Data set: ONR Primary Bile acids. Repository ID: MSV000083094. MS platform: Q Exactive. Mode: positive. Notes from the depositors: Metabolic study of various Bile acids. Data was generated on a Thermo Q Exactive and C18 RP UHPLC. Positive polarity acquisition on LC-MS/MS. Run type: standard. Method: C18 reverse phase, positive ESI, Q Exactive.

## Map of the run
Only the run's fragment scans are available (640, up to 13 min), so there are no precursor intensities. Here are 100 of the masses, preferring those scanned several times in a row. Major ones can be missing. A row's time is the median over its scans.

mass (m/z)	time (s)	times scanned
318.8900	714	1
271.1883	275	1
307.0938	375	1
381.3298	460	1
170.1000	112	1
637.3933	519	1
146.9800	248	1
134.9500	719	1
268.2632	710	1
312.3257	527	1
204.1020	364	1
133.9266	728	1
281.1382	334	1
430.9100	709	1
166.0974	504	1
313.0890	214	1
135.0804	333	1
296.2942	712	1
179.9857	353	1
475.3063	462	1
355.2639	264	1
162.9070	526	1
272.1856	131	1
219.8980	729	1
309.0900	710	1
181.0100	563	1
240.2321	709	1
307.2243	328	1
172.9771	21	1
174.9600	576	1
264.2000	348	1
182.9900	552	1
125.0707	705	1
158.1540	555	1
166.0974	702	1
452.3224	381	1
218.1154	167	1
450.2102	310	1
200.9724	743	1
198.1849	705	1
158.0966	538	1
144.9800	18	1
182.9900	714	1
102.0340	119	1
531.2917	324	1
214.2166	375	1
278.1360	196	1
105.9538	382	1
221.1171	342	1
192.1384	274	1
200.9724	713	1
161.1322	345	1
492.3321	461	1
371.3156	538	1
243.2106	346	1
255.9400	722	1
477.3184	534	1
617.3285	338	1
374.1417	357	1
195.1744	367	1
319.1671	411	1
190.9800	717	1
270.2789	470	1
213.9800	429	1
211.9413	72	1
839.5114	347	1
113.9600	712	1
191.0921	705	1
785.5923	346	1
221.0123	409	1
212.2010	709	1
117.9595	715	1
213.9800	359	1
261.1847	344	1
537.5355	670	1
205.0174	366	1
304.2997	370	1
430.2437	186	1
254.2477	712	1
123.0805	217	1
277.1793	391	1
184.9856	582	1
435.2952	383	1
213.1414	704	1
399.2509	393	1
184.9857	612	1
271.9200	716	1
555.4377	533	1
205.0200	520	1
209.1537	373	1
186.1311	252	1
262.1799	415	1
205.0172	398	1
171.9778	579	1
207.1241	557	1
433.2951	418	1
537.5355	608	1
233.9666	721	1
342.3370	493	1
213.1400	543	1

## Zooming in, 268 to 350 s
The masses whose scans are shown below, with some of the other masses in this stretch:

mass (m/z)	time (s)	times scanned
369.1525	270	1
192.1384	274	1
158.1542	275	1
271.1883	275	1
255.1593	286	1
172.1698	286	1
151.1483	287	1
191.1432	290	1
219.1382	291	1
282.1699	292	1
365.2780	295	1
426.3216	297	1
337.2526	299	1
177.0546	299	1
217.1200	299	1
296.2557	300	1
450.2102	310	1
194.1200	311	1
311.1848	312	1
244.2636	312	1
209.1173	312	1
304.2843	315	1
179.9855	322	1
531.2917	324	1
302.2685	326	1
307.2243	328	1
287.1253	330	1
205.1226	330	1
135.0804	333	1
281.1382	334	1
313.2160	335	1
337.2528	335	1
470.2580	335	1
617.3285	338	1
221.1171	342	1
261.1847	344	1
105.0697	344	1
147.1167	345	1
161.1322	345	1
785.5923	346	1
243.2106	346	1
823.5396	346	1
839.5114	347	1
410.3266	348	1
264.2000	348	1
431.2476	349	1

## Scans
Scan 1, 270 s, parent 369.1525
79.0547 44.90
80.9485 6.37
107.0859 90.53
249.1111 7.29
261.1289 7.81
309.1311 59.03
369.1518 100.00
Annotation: C16H26NaO8+; most likely C16H26O8 as [M+Na]+. No structure assigned. (p = 0.96).
Assigned peaks: 79.0547 C6H7+ | 107.0859 C8H11+ | 249.1111 C12H18NaO4+ | 309.1311 C14H22NaO6+ loss of C2H4O2 | 369.1518 precursor
Ranked candidates for C16H26O8 [M+Na]+: 3,6,8-triacetyloxyoctyl acetate, CC(=O)OCCC(CCC(CCOC(C)=O)OC(C)=O)OC(C)=O, p=36% | [6-acetyloxy-2,5-bis(acetyloxymethyl)hexyl] acetate, CC(=O)OCC(CCC(COC(C)=O)COC(C)=O)COC(C)=O, p=7% | (3,5,6-triacetyloxy-2-methylheptyl) acetate, CC(=O)OCC(C)C(CC(OC(C)=O)C(C)OC(C)=O)OC(C)=O, p=6% | something else, p=51%

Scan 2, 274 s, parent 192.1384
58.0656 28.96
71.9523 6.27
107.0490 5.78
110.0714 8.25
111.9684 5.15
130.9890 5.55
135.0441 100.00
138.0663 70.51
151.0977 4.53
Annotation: Best ion formula, uncertain: C12H18NO+. The call may need more than this one scan. Much of the strong signal is not assigned to this ion.

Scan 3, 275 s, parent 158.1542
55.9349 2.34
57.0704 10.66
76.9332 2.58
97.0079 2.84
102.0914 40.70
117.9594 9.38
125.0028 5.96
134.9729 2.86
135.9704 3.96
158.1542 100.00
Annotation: C9H20NO+; most likely C9H19NO as [M+H]+. No structure assigned. (p = 0.90).
Assigned peaks: 57.0704 C4H9+ | 102.0914 C5H12NO+ loss of C4H8 | 158.1542 precursor

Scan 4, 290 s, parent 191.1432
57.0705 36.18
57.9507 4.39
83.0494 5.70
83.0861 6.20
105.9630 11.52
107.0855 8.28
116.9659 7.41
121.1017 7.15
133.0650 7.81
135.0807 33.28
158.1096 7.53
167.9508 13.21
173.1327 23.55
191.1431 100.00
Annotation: The ion is C13H19O+. (p = 1.00).
Assigned peaks: 57.0705 C4H9+ | 83.0494 C5H7O+ | 83.0861 C6H11+ | 107.0855 C8H11+ loss of C5H8O | 121.1017 C9H13+ loss of C4H6O | 133.0650 C9H9O+ loss of C4H10 | 135.0807 C9H11O+ loss of C4H8 | 158.1096 C12H14+• | 173.1327 C13H17+ loss of H2O | 191.1431 precursor

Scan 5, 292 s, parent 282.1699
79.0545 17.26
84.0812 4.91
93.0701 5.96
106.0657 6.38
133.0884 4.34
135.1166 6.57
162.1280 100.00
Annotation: The ion is C15H24NO4+. (p = 0.94).
Assigned peaks: 79.0545 C6H7+ | 84.0812 C5H10N+ | 93.0701 C7H9+ | 106.0657 C7H8N+ | 135.1166 C10H15+ | 162.1280 C11H16N+

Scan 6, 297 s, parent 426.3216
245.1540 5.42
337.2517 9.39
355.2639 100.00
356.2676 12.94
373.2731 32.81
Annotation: C24H40O5, seen as [M+NH4]+. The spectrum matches cholic acid, C12(C)C(O)CC3C(C(O)CC4CC(O)CCC43C)C1CCC2C(C)CCC(=O)O (MSI level 2).
Assigned peaks: 337.2517 C24H33O+ | 355.2639 C24H35O2+ | 373.2731 C24H37O3+ loss of 2 H2O + NH3

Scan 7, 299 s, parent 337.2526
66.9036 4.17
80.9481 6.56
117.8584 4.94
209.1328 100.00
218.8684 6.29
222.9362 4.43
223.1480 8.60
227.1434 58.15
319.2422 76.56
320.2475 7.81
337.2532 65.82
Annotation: Best ion formula, uncertain: C24H33O+. (p = 0.84).
Assigned peaks: 209.1328 C16H17+ | 223.1480 C17H19+ | 227.1434 C16H19O+ | 319.2422 C24H31+ loss of H2O | 337.2532 precursor

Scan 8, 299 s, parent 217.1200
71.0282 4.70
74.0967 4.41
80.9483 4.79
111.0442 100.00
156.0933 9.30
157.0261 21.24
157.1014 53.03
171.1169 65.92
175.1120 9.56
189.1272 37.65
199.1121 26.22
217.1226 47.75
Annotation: C12H18NaO2+; most likely C12H18O2 as [M+Na]+. No structure assigned. (p = 0.90). Class: Lactones. This ion alone may not settle the call.
Assigned peaks: 111.0442 C6H7O2+ | 157.1014 C12H13+ | 175.1120 C12H15O+ | 217.1226 precursor

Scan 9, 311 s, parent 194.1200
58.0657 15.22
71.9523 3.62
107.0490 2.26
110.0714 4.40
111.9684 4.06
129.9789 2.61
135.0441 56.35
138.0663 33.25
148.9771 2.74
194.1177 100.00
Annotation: No formula scored well. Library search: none.

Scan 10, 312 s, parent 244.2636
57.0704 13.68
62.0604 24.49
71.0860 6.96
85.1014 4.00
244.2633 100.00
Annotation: C15H34NO+; most likely C15H33NO as [M+H]+. No structure assigned. (p = 0.99).
Assigned peaks: 57.0704 C4H9+ | 62.0604 C2H8NO+ | 71.0860 C5H11+ | 85.1014 C6H13+ | 244.2633 precursor
Ranked candidates for C15H33NO [M+H]+: 2-(tridecan-2-ylamino)ethanol, CCCCCCCCCCCC(C)NCCO, p=16% | something else, p=84%

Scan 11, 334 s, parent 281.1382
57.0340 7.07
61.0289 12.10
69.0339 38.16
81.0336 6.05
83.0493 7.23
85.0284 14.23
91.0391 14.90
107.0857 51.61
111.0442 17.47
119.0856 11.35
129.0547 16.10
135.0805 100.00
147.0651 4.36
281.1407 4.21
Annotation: The ion is C15H21O5+. (p = 1.00).
Assigned peaks: 57.0340 C3H5O+ | 61.0289 C2H5O2+ | 69.0339 C4H5O+ | 81.0336 C5H5O+ | 83.0493 C5H7O+ | 85.0284 C4H5O2+ | 91.0391 C3H7O3+ | 107.0857 C8H11+ | 111.0442 C6H7O2+ | 119.0856 C9H11+ | 129.0547 C6H9O3+ | 135.0805 C9H11O+ | 147.0651 C6H11O4+ | 281.1407 precursor
Ranked candidates for C15H22O6 [M+H-H2O]+: Cc1ccc(C2OC(CO)C(O)C(C(O)CO)O2)cc1C, p=27% | Cc1ccc(C2OCC(O)C(C(O)C(O)CO)O2)cc1C, p=9% | Cc1ccc(C2OCC(O)C(C(O)C(O)CO)O2)c(C)c1, p=7% | something else, p=57%

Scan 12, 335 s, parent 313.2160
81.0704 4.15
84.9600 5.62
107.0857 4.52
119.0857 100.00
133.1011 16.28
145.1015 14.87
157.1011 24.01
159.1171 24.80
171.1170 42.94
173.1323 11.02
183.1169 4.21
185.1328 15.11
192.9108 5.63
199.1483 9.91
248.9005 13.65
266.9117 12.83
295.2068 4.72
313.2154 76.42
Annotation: The ion is C21H29O2+. (p = 0.95).
Assigned peaks: 81.0704 C6H9+ | 107.0857 C8H11+ | 119.0857 C9H11+ | 133.1011 C10H13+ | 145.1015 C11H13+ | 157.1011 C12H13+ | 159.1171 C12H15+ | 171.1170 C13H15+ | 173.1323 C13H17+ | 183.1169 C14H15+ | 185.1328 C14H17+ | 199.1483 C15H19+ | 295.2068 C21H27O+ loss of H2O | 313.2154 precursor

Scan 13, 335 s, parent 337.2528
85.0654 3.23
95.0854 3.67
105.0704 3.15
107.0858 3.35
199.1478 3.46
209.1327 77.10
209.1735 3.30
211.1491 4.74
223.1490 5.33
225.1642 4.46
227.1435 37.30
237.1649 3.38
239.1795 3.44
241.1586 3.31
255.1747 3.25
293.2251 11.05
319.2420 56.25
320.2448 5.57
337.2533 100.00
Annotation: Best ion formula, uncertain: C24H33O+. (p = 0.84).
Assigned peaks: 85.0654 C5H9O+ | 95.0854 C7H11+ | 105.0704 C8H9+ | 107.0858 C8H11+ | 199.1478 C15H19+ | 209.1327 C16H17+ | 211.1491 C16H19+ | 223.1490 C17H19+ | 225.1642 C17H21+ | 227.1435 C16H19O+ | 237.1649 C18H21+ | 239.1795 C18H23+ loss of C6H10O | 241.1586 C17H21O+ loss of C7H12 | 255.1747 C18H23O+ loss of C6H10 | 319.2420 C24H31+ loss of H2O | 337.2533 precursor

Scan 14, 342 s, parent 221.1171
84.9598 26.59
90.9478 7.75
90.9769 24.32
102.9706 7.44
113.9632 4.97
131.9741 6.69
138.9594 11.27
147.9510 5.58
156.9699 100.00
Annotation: Best ion formula, uncertain: C13H17O3+. The call may need more than this one scan. Much of the strong signal is not assigned to this ion.

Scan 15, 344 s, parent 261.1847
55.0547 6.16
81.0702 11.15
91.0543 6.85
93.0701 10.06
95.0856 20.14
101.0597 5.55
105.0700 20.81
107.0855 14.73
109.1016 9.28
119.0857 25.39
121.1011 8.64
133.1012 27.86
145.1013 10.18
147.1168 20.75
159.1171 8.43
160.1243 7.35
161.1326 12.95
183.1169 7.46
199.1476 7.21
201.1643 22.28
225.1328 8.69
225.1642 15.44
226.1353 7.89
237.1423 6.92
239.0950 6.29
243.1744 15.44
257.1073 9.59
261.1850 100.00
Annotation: The ion is C17H25O2+. (p = 1.00).
Assigned peaks: 55.0547 C4H7+ | 81.0702 C6H9+ | 91.0543 C7H7+ | 93.0701 C7H9+ | 95.0856 C7H11+ | 101.0597 C5H9O2+ | 105.0700 C8H9+ | 107.0855 C8H11+ | 109.1016 C8H13+ | 119.0857 C9H11+ | 121.1011 C9H13+ | 133.1012 C10H13+ | 145.1013 C11H13+ | 147.1168 C11H15+ | 159.1171 C12H15+ | 160.1243 C12H16+• | 161.1326 C12H17+ | 183.1169 C14H15+ | 199.1476 C15H19+ loss of C2H6O2 | 201.1643 C15H21+ loss of C2H4O2 | 225.1642 C17H21+ loss of 2 H2O | 243.1744 C17H23O+ loss of H2O | 261.1850 precursor

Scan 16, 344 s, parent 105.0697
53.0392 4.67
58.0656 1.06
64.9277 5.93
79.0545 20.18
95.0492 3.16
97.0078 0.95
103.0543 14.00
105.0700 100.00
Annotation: The ion is C8H9+. (p = 1.00).
Assigned peaks: 53.0392 C4H5+ loss of C4H4 | 79.0545 C6H7+ loss of C2H2 | 105.0700 precursor

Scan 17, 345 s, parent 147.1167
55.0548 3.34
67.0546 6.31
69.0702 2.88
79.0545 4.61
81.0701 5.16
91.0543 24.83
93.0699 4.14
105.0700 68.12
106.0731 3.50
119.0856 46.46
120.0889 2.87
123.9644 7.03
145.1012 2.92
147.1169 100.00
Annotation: The ion is C11H15+. (p = 1.00).
Assigned peaks: 55.0548 C4H7+ loss of C7H8 | 67.0546 C5H7+ loss of C6H8 | 69.0702 C5H9+ loss of C6H6 | 79.0545 C6H7+ loss of C5H8 | 81.0701 C6H9+ loss of C5H6 | 91.0543 C7H7+ loss of C4H8 | 93.0699 C7H9+ loss of C4H6 | 105.0700 C8H9+ loss of C3H6 | 119.0856 C9H11+ loss of C2H4 | 147.1169 precursor

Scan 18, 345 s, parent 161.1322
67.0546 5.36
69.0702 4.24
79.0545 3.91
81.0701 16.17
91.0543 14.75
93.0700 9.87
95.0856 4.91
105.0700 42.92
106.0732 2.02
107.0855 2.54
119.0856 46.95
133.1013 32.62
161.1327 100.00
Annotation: The ion is C12H17+. (p = 0.99).
Assigned peaks: 67.0546 C5H7+ loss of C7H10 | 69.0702 C5H9+ loss of C7H8 | 79.0545 C6H7+ loss of C6H10 | 81.0701 C6H9+ loss of C6H8 | 91.0543 C7H7+ loss of C5H10 | 93.0700 C7H9+ loss of C5H8 | 95.0856 C7H11+ loss of C5H6 | 105.0700 C8H9+ loss of C4H8 | 107.0855 C8H11+ loss of C4H6 | 119.0856 C9H11+ loss of C3H6 | 133.1013 C10H13+ loss of C2H4 | 161.1327 precursor

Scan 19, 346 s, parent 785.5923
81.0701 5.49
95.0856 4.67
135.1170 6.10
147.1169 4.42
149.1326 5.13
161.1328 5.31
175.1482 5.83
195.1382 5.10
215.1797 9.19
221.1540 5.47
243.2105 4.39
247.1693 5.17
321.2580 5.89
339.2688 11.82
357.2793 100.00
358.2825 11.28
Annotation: The ion is C48H81O8+. (p = 1.00).
Assigned peaks: 81.0701 C6H9+ | 95.0856 C7H11+ | 135.1170 C10H15+ | 147.1169 C11H15+ | 149.1326 C11H17+ | 161.1328 C12H17+ | 175.1482 C13H19+ | 195.1382 C12H19O2+ | 215.1797 C16H23+ | 221.1540 C14H21O2+ | 243.2105 C18H27+ | 247.1693 C16H23O2+ | 321.2580 C24H33+ | 339.2688 C24H35O+ | 357.2793 C24H37O2+

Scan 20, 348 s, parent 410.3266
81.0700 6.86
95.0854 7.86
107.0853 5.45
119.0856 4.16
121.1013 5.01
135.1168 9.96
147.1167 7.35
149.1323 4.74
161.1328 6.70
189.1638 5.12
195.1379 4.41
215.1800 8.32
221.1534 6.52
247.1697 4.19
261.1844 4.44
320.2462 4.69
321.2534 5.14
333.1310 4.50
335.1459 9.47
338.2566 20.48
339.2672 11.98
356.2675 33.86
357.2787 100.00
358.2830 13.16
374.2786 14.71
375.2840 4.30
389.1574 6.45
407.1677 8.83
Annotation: [M+NH4]+ of C24H40O4; probably Deoxycholic acid, CC(CCC(=O)O)C1CCC2C3CCC4CC(O)CCC4(C)C3CC(O)C12C or a near isomer. (p = 0.81). Class: Steroids and steroid derivatives.
Assigned peaks: 81.0700 C6H9+ | 95.0854 C7H11+ | 107.0853 C8H11+ | 119.0856 C9H11+ | 121.1013 C9H13+ | 135.1168 C10H15+ | 147.1167 C11H15+ | 149.1323 C11H17+ | 161.1328 C12H17+ | 189.1638 C14H21+ | 195.1379 C12H19O2+ | 215.1800 C16H23+ | 221.1534 C14H21O2+ | 339.2672 C24H35O+ | 357.2787 C24H37O2+ loss of 2 H2O + NH3
Ranked candidates for C24H40O4 [M+NH4]+: Deoxycholic acid, CC(CCC(=O)O)C1CCC2C3CCC4CC(O)CCC4(C)C3CC(O)C12C, p=39% | Hyodeoxycholic acid, CC(CCC(=O)O)C1CCC2C3CC(O)C4CC(O)CCC4(C)C3CCC12C, p=8% | ChenoDeoxyCholic acid, CC(CCC(=O)O)C1CCC2C3C(O)CC4CC(O)CCC4(C)C3CCC12C, p=8% | CC(CCC(=O)O)C1CCC2C3CCC4CC(O)CCC4(C)C3C(O)CC12C, p=4% | 11beta,12beta-Dihydroxy-5beta-cholan-24-oic Acid, CC(CCC(=O)O)C1CCC2C3CCC4CCCCC4(C)C3C(O)C(O)C12C, p=4% | something else, p=37%

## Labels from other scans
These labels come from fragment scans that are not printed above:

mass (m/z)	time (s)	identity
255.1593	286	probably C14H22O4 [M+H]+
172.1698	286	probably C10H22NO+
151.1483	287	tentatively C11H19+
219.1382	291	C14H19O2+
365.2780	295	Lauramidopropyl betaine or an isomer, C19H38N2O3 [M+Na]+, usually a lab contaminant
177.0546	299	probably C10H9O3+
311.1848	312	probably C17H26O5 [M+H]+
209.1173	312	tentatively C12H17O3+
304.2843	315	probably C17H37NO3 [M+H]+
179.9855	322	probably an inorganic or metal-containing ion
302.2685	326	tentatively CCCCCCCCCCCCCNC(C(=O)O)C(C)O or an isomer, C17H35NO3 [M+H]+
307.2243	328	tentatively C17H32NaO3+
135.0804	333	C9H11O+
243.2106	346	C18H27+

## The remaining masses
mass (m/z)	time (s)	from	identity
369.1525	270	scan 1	probably C16H26O8 [M+Na]+
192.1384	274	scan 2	tentatively C12H18NO+ (the spectrum may be mixed)
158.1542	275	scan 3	probably C9H19NO [M+H]+
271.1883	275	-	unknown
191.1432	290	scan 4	C13H19O+
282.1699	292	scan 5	C15H24NO4+
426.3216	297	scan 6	putatively cholic acid, C24H40O5 [M+NH4]+
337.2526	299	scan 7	tentatively C24H33O+
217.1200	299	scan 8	probably C12H18O2 [M+Na]+
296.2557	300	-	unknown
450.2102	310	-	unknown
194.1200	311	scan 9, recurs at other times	unknown (perhaps background, or a peak's tail)
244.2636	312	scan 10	probably C15H33NO [M+H]+
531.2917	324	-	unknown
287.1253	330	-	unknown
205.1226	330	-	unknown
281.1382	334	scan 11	C15H21O5+
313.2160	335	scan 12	C21H29O2+
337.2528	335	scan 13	tentatively C24H33O+
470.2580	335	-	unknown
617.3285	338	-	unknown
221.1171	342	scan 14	tentatively C13H17O3+ (the spectrum may be mixed)
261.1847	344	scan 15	C17H25O2+
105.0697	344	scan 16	C8H9+
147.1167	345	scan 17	C11H15+
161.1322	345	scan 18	C12H17+
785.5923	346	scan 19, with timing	probably [2M+H]+ of the molecule that gives 410.3266 (likely Deoxycholic acid or an isomer)
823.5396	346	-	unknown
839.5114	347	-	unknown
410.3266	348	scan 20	likely Deoxycholic acid or an isomer, C24H40O4 [M+NH4]+
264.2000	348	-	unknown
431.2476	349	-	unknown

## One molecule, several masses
- At 348 s, 2 masses probably come from one molecule, likely Deoxycholic acid or an isomer (C24H40O4): 410.3266 [M+NH4]+ and 785.5923 [2M+H]+.